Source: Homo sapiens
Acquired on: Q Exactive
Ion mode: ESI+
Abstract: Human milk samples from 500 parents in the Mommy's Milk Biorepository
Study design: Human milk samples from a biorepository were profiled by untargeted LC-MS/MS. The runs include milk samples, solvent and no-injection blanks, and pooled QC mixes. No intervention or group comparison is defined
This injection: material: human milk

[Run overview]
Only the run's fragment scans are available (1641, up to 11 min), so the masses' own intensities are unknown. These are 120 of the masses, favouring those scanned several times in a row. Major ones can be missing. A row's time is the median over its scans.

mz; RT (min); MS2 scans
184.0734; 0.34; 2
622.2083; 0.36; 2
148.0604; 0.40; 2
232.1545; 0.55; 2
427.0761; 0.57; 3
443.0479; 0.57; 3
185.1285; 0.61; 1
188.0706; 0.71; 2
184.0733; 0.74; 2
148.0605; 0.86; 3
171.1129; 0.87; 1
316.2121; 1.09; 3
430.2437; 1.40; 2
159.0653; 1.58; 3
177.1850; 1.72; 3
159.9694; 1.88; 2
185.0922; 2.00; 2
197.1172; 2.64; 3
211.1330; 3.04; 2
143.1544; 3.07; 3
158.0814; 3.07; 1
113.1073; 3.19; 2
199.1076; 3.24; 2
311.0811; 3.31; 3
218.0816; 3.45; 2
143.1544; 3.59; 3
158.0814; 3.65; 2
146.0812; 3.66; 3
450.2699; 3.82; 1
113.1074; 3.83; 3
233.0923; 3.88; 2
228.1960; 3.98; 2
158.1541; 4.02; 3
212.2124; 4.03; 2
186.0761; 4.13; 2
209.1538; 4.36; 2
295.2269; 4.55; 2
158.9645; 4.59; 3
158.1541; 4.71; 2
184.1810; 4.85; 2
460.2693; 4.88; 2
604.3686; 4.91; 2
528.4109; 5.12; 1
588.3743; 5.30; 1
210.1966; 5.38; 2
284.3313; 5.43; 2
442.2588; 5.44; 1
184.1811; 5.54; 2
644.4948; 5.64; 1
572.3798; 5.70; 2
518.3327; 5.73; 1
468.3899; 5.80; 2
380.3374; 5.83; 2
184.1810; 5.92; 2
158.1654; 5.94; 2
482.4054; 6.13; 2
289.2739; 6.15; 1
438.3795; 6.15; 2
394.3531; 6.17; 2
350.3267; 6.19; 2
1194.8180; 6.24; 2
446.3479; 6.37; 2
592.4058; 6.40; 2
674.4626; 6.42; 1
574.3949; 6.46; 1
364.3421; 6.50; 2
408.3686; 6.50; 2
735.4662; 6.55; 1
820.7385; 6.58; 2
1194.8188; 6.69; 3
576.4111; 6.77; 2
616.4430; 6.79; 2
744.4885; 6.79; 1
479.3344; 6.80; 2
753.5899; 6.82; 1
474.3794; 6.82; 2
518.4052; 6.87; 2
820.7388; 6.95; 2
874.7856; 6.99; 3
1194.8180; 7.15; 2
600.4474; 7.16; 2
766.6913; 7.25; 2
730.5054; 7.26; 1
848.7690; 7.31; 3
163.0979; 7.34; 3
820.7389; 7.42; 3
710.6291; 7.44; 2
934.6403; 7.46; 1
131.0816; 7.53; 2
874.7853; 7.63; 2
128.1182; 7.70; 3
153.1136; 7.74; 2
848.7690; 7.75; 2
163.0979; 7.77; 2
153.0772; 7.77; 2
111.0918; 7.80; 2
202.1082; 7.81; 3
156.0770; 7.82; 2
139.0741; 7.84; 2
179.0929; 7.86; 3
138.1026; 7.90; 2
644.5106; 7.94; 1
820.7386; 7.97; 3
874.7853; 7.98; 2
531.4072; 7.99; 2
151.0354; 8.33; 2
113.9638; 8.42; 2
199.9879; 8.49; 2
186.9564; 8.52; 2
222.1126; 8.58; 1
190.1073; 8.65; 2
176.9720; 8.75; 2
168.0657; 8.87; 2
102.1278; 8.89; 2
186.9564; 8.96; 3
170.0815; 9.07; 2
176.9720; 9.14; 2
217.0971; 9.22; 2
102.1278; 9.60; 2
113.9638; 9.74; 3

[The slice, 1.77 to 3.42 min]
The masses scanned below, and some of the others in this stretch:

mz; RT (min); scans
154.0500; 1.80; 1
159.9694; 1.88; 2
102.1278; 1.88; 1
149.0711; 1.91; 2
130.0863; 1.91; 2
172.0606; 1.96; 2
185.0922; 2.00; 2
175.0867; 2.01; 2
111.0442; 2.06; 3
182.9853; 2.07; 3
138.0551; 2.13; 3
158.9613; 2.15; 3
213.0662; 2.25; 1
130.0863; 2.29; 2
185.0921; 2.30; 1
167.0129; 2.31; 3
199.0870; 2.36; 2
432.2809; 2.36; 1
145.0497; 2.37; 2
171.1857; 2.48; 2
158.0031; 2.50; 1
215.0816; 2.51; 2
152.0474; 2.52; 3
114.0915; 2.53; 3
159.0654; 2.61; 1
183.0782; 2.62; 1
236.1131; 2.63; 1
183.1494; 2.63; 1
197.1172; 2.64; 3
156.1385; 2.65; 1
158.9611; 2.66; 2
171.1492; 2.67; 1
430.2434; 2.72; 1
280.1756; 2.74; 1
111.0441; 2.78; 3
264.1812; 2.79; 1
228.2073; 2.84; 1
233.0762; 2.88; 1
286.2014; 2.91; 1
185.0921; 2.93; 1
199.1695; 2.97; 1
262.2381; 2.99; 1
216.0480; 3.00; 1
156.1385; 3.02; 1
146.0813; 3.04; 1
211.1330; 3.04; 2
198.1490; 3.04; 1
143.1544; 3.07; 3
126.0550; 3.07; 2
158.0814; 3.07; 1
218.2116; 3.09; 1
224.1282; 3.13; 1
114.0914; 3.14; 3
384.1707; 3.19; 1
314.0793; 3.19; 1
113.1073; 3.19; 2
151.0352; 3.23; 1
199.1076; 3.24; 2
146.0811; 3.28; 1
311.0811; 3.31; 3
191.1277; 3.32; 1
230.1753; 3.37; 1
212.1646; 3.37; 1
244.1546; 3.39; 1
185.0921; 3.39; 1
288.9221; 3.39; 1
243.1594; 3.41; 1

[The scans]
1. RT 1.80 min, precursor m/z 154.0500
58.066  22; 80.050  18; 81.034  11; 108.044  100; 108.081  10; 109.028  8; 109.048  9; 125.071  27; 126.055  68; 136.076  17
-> C7H8NO3+; most likely C7H7NO3 as [M+H]+. No structure assigned.
Peaks:
  80.050 C5H6N+ (loss of C2H2O3)
  81.034 C5H5O+ (loss of C2H3NO2)
  108.044 C6H6NO+ (loss of CH2O2)
  109.028 C6H5O2+ (loss of CH3NO)
  126.055 C6H8NO2+ (loss of CO)

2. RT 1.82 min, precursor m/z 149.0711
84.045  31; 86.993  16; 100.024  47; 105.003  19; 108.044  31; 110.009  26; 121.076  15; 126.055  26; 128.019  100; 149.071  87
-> The ion is C8H9N2O+. This scan alone may not settle the call. Some main peaks are unassigned, so the spectrum may be mixed.

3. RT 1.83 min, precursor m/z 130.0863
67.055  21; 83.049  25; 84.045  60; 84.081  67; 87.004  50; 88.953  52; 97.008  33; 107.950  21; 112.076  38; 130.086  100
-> C6H12NO2+; most likely C6H11NO2 as [M+H]+. No structure assigned.
Peaks:
  67.055 C5H7+ (loss of CH5NO2)
  83.049 C5H7O+ (loss of CH5NO)
  84.045 C4H6NO+ (loss of C2H6O)
  84.081 C5H10N+ (loss of CH2O2)
  112.076 C6H10NO+ (loss of H2O)
  130.086 C6H12NO2+ precursor

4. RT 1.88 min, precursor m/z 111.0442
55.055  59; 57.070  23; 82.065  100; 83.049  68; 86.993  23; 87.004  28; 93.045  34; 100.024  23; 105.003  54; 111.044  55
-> Losses from the precursor: CO to 83.049. Low-mass fragments fit 83.049 C5H7O+. No confident formula. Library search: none.

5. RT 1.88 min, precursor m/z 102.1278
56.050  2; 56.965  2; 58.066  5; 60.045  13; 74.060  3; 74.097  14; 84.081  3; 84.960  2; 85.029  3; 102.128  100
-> C6H16N+; most likely C6H15N as [M+H]+. No structure assigned.

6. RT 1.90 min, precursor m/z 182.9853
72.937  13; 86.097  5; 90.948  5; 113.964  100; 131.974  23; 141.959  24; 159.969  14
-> Likely inorganic or metal-containing ion.

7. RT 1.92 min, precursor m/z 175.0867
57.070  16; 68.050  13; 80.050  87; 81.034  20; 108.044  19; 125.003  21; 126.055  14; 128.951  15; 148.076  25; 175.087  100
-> Best ion formula, uncertain: C10H11N2O+.
Peaks:
  68.050 C4H6N+
  80.050 C5H6N+ (loss of C5H5NO)
  81.034 C5H5O+ (loss of C5H6N2)
  108.044 C6H6NO+ (loss of C4H5N)
  148.076 C9H10NO+ (loss of HCN)
  175.087 C10H11N2O+ precursor

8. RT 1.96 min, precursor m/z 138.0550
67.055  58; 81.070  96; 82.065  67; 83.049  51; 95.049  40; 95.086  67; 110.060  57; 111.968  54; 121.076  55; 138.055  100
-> The ion is C7H8NO2+.

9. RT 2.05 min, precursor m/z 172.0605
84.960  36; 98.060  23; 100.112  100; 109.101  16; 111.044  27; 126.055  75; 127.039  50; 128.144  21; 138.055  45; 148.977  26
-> The ion is C7H10NO4+. This scan alone may not settle the call.

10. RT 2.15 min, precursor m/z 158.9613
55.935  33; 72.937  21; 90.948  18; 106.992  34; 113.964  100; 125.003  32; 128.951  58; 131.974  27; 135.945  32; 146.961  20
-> Likely salt cluster ion.

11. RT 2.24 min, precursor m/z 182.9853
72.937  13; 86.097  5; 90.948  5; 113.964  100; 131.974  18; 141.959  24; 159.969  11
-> Likely inorganic or metal-containing ion.

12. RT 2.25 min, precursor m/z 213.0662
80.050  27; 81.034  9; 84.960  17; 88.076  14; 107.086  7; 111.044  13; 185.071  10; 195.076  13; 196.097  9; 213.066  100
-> The ion is C12H9N2O2+. This scan alone may not settle the call.

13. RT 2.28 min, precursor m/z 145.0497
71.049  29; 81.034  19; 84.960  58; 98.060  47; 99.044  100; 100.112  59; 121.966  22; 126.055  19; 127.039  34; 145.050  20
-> The ion is C6H9O4+.

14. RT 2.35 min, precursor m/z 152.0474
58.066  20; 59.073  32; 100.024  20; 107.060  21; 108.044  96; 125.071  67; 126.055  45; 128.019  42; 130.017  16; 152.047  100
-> Best ion formula, uncertain: C6H11KNO+. Another ion of the same compound would help confirm this. Some main peaks are unassigned, so the spectrum may be mixed.

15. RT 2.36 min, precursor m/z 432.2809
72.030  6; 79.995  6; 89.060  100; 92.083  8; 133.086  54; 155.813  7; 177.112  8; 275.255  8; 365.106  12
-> Tentatively Nonaethylene glycol, OCCOCCOCCOCCOCCOCCOCCOCCOCCO (C18H38O10, [M+NH4]+). Likely class: Organooxygen compounds.
Peaks:
  89.060 C4H9O2+
  133.086 C6H13O3+
  177.112 C8H17O4+
Possible structures for C18H38O10 [M+NH4]+ (probability):
  62% Nonaethylene glycol, OCCOCCOCCOCCOCCOCCOCCOCCOCCO
  38% other

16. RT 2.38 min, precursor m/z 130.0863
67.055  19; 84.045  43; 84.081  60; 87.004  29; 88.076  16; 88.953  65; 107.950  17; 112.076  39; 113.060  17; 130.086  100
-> C6H12NO2+; most likely C6H11NO2 as [M+H]+. No structure assigned.
Peaks:
  67.055 C5H7+ (loss of CH5NO2)
  84.045 C4H6NO+ (loss of C2H6O)
  84.081 C5H10N+ (loss of CH2O2)
  88.076 C4H10NO+ (loss of C2H2O)
  112.076 C6H10NO+ (loss of H2O)
  113.060 C6H9O2+ (loss of NH3)
  130.086 C6H12NO2+ precursor

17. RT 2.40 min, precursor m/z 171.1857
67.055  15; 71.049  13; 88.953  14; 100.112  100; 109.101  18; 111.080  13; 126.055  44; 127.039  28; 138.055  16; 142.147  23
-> C10H23N2+; most likely C10H22N2 as [M+H]+. No structure assigned. Some main peaks are unassigned, so the spectrum may be mixed.

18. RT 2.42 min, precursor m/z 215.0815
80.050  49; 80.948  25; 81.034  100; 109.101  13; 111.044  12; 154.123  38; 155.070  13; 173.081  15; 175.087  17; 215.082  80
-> Best ion formula, uncertain: C12H11N2O2+.
Peaks:
  80.050 C5H6N+
  81.034 C5H5O+
  111.044 C6H7O2+
  215.082 C12H11N2O2+ precursor

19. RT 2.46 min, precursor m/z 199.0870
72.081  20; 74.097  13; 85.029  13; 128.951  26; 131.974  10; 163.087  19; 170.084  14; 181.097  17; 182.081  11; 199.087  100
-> Best ion formula, uncertain: C12H11N2O+. This scan alone may not settle the call.

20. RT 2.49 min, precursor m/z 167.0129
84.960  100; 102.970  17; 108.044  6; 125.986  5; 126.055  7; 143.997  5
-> Reads as calcium adduct ion (CaC5H7N2O2+).

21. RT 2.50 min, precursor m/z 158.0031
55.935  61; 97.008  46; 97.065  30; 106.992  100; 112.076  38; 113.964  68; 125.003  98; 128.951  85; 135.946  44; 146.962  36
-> Reads as iron adduct ion (FeC5H10O2+). This scan alone may not settle the call.

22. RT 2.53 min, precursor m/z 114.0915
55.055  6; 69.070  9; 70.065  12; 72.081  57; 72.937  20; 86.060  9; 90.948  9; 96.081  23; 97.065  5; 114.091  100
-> C6H12NO+; most likely C6H11NO as [M+H]+. No structure assigned.
Peaks:
  55.055 C4H7+ (loss of C2H5NO)
  69.070 C5H9+ (loss of CH3NO)
  70.065 C4H8N+ (loss of C2H4O)
  72.081 C4H10N+ (loss of C2H2O)
  86.060 C4H8NO+ (loss of C2H4)
  96.081 C6H10N+ (loss of H2O)
  97.065 C6H9O+ (loss of NH3)
  114.091 C6H12NO+ precursor
Possible structures for C6H11NO [M+H]+ (probability):
  8% 3-iminohexan-2-one, CCCC(=N)C(C)=O
  5% 2-Acetylpyrrolidine, CC(=O)C1CCCN1
  3% 5-iminohexan-2-one, CC(=N)CCC(C)=O
  84% other

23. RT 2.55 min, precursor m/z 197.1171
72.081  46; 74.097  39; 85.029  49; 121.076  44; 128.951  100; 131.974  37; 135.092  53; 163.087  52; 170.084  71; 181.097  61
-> The ion is C11H17O3+. This scan alone may not settle the call. Some main peaks are unassigned, so the spectrum may be mixed.

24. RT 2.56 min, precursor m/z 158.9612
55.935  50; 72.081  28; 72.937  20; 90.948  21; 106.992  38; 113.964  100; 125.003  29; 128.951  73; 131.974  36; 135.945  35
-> Likely inorganic or metal-containing ion.

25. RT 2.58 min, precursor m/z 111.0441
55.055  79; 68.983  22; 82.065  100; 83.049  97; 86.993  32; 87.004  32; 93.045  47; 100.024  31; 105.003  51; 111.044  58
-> Losses from the precursor: CO to 83.049. Low-mass fragments fit 83.049 C5H7O+. No confident formula. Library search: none.

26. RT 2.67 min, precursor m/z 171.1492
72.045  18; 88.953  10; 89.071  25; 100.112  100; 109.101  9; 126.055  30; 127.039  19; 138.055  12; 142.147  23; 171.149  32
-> C9H19N2O+; most likely C9H18N2O as [M+H]+. No structure assigned.
Peaks:
  72.045 C3H6NO+ (loss of C6H13N)
  89.071 C3H9N2O+ (loss of C6H10)
  100.112 C6H14N+ (loss of C3H5NO)
  109.101 C8H13+ (loss of CH6N2O)
  171.149 C9H19N2O+ precursor

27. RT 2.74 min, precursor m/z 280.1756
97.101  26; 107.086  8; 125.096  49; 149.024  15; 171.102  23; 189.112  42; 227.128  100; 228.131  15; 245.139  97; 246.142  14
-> C12H26NO6+; most likely C12H22O6 as [M+NH4]+. No structure assigned.
Peaks:
  97.101 C7H13+
  107.086 C8H11+
  125.096 C8H13O+
  171.102 C9H15O3+
  189.112 C9H17O4+ (loss of C3H9NO2)
  227.128 C12H19O4+ (loss of 2 H2O + NH3)
  245.139 C12H21O5+ (loss of H2O + NH3)

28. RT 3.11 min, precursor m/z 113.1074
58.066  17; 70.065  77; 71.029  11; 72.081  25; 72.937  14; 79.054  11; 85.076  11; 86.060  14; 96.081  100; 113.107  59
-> The ion is C6H13N2+.
Peaks:
  58.066 C3H8N+ (loss of C3H5N)
  70.065 C4H8N+ (loss of C2H5N)
  72.081 C4H10N+ (loss of C2H3N)
  85.076 C4H9N2+ (loss of C2H4)
  96.081 C6H10N+ (loss of NH3)
  113.107 C6H13N2+ precursor

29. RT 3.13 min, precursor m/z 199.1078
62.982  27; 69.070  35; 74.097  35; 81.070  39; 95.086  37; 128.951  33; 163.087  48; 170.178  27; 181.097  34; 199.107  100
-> The ion is C9H15N2O3+.
Peaks:
  69.070 C5H9+
  74.097 C4H12N+
  81.070 C6H9+
  95.086 C7H11+
  163.087 C9H11N2O+ (loss of 2 H2O)
  181.097 C9H13N2O2+ (loss of H2O)
  199.107 C9H15N2O3+ precursor

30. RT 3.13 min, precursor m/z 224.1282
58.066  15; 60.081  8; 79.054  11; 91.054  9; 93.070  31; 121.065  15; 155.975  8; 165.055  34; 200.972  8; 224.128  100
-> The ion is C12H18NO3+.
Peaks:
  58.066 C3H8N+
  60.081 C3H10N+
  79.054 C6H7+
  91.054 C7H7+
  93.070 C7H9+
  121.065 C8H9O+
  165.055 C9H9O3+ (loss of C3H9N)
  224.128 C12H18NO3+ precursor

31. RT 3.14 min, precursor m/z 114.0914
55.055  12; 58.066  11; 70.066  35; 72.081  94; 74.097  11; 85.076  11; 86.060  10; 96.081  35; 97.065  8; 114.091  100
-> The ion is C6H12NO+.
Peaks:
  55.055 C4H7+ (loss of C2H5NO)
  58.066 C3H8N+ (loss of C3H4O)
  70.066 C4H8N+ (loss of C2H4O)
  72.081 C4H10N+ (loss of C2H2O)
  86.060 C4H8NO+ (loss of C2H4)
  96.081 C6H10N+ (loss of H2O)
  97.065 C6H9O+ (loss of NH3)
  114.091 C6H12NO+ precursor

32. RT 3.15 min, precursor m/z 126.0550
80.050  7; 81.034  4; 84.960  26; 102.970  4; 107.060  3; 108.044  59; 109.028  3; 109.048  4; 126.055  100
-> C6H8NO2+; most likely C6H7NO2 as [M+H]+. No structure assigned. Likely class: Phenols.
Peaks:
  80.050 C5H6N+ (loss of CH2O2)
  81.034 C5H5O+ (loss of CH3NO)
  108.044 C6H6NO+ (loss of H2O)
  109.028 C6H5O2+ (loss of NH3)
  126.055 C6H8NO2+ precursor
Possible structures for C6H7NO2 [M+H]+ (probability):
  11% 4-aminobenzene-1,3-diol, Nc1ccc(O)cc1O
  11% 4-Aminocatechol, Nc1ccc(O)c(O)c1
  7% 3-aminobenzene-1,2-diol, Nc1cccc(O)c1O
  5% 2-aminobenzene-1,3-diol, Nc1c(O)cccc1O
  4% aminohydroquinone, Nc1cc(O)ccc1O
  62% other

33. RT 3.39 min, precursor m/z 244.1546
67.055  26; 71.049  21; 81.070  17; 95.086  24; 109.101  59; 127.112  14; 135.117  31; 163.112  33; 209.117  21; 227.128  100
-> The ion is C12H22NO4+.
Peaks:
  67.055 C5H7+
  71.049 C4H7O+
  81.070 C6H9+
  95.086 C7H11+
  109.101 C8H13+
  127.112 C8H15O+
  135.117 C10H15+
  163.112 C11H15O+
  209.117 C12H17O3+ (loss of H2O + NH3)
  227.128 C12H19O4+ (loss of NH3)

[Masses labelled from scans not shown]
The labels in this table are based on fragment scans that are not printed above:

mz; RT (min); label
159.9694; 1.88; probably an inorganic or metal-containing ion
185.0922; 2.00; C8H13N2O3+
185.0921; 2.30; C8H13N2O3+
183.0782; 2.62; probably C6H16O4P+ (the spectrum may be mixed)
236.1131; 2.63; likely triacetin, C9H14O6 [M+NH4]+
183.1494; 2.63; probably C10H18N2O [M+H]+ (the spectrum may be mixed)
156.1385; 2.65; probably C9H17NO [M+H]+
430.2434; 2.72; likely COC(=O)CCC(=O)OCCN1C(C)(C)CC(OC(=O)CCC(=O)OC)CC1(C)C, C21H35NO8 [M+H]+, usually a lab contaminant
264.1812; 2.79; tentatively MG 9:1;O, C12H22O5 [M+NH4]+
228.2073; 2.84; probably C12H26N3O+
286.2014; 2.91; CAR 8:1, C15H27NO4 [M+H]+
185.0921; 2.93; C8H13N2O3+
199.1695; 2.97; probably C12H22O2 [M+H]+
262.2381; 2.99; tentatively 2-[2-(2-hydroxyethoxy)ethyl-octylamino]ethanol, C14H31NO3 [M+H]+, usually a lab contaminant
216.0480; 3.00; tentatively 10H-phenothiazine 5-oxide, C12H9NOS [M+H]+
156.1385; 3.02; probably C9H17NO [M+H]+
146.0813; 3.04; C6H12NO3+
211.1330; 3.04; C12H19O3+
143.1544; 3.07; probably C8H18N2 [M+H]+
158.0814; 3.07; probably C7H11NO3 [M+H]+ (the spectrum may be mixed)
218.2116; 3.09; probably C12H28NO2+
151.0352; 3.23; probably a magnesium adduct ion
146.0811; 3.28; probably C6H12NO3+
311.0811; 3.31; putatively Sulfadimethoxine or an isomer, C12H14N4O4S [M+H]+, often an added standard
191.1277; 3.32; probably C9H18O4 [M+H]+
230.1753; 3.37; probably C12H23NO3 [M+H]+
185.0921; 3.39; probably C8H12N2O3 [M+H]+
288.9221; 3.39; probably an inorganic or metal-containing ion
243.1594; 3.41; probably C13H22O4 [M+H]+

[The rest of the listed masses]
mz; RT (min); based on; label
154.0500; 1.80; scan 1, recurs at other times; probably C7H7NO3 [M+H]+ (perhaps background, or a peak's tail)
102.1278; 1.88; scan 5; probably C6H15N [M+H]+
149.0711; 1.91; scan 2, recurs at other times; probably C8H9N2O+ (the spectrum may be mixed) (perhaps background, or a peak's tail)
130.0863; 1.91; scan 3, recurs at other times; probably C6H11NO2 [M+H]+ (perhaps background, or a peak's tail)
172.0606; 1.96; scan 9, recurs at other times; probably C7H10NO4+ (perhaps background, or a peak's tail)
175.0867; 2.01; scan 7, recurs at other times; tentatively C10H11N2O+ (perhaps background, or a peak's tail)
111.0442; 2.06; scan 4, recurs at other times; not assigned (perhaps background, or a peak's tail)
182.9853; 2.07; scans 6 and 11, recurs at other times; probably an inorganic or metal-containing ion (perhaps background, or a peak's tail)
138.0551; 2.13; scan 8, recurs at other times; probably C7H8NO2+ (perhaps background, or a peak's tail)
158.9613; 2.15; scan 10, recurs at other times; probably a salt cluster ion (perhaps background, or a peak's tail)
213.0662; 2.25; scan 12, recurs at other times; probably C12H9N2O2+ (perhaps background, or a peak's tail)
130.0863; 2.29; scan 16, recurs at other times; probably C6H11NO2 [M+H]+ (perhaps background, or a peak's tail)
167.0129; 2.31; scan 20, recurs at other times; probably a calcium adduct ion (perhaps background, or a peak's tail)
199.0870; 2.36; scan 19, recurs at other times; tentatively C12H11N2O+ (perhaps background, or a peak's tail)
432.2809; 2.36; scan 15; tentatively Nonaethylene glycol, C18H38O10 [M+NH4]+, usually a lab contaminant
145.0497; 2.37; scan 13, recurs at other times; probably C6H9O4+ (perhaps background, or a peak's tail)
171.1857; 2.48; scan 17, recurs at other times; probably C10H22N2 [M+H]+ (the spectrum may be mixed) (perhaps background, or a peak's tail)
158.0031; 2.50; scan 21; probably an iron adduct ion
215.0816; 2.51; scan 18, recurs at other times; tentatively C12H11N2O2+ (perhaps background, or a peak's tail)
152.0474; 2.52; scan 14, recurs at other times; tentatively C6H11KNO+ (the spectrum may be mixed) (perhaps background, or a peak's tail)
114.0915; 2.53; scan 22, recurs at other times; probably C6H11NO [M+H]+ (perhaps background, or a peak's tail)
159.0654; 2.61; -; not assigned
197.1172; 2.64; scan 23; probably C11H17O3+ (the spectrum may be mixed)
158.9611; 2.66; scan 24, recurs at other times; probably an inorganic or metal-containing ion (perhaps background, or a peak's tail)
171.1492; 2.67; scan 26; probably C9H18N2O [M+H]+
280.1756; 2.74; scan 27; probably C12H22O6 [M+NH4]+
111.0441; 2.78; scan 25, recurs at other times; not assigned (perhaps background, or a peak's tail)
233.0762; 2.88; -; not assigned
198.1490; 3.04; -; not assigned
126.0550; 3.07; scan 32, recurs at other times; probably C6H7NO2 [M+H]+ (perhaps background, or a peak's tail)
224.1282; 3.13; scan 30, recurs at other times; C12H18NO3+ (perhaps background, or a peak's tail)
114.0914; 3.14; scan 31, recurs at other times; C6H12NO+ (perhaps background, or a peak's tail)
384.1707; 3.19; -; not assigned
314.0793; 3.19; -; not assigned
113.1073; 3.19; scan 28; C6H13N2+
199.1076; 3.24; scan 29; C9H15N2O3+
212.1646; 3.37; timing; probably [M+H-H2O]+ of the molecule that gives 230.1753 (C12H23NO3)
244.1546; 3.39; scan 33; C12H22NO4+

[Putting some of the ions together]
- At 3.37 min, 2 masses probably come from one molecule, C12H23NO3: 230.1753 [M+H]+ and 212.1646 [M+H-H2O]+.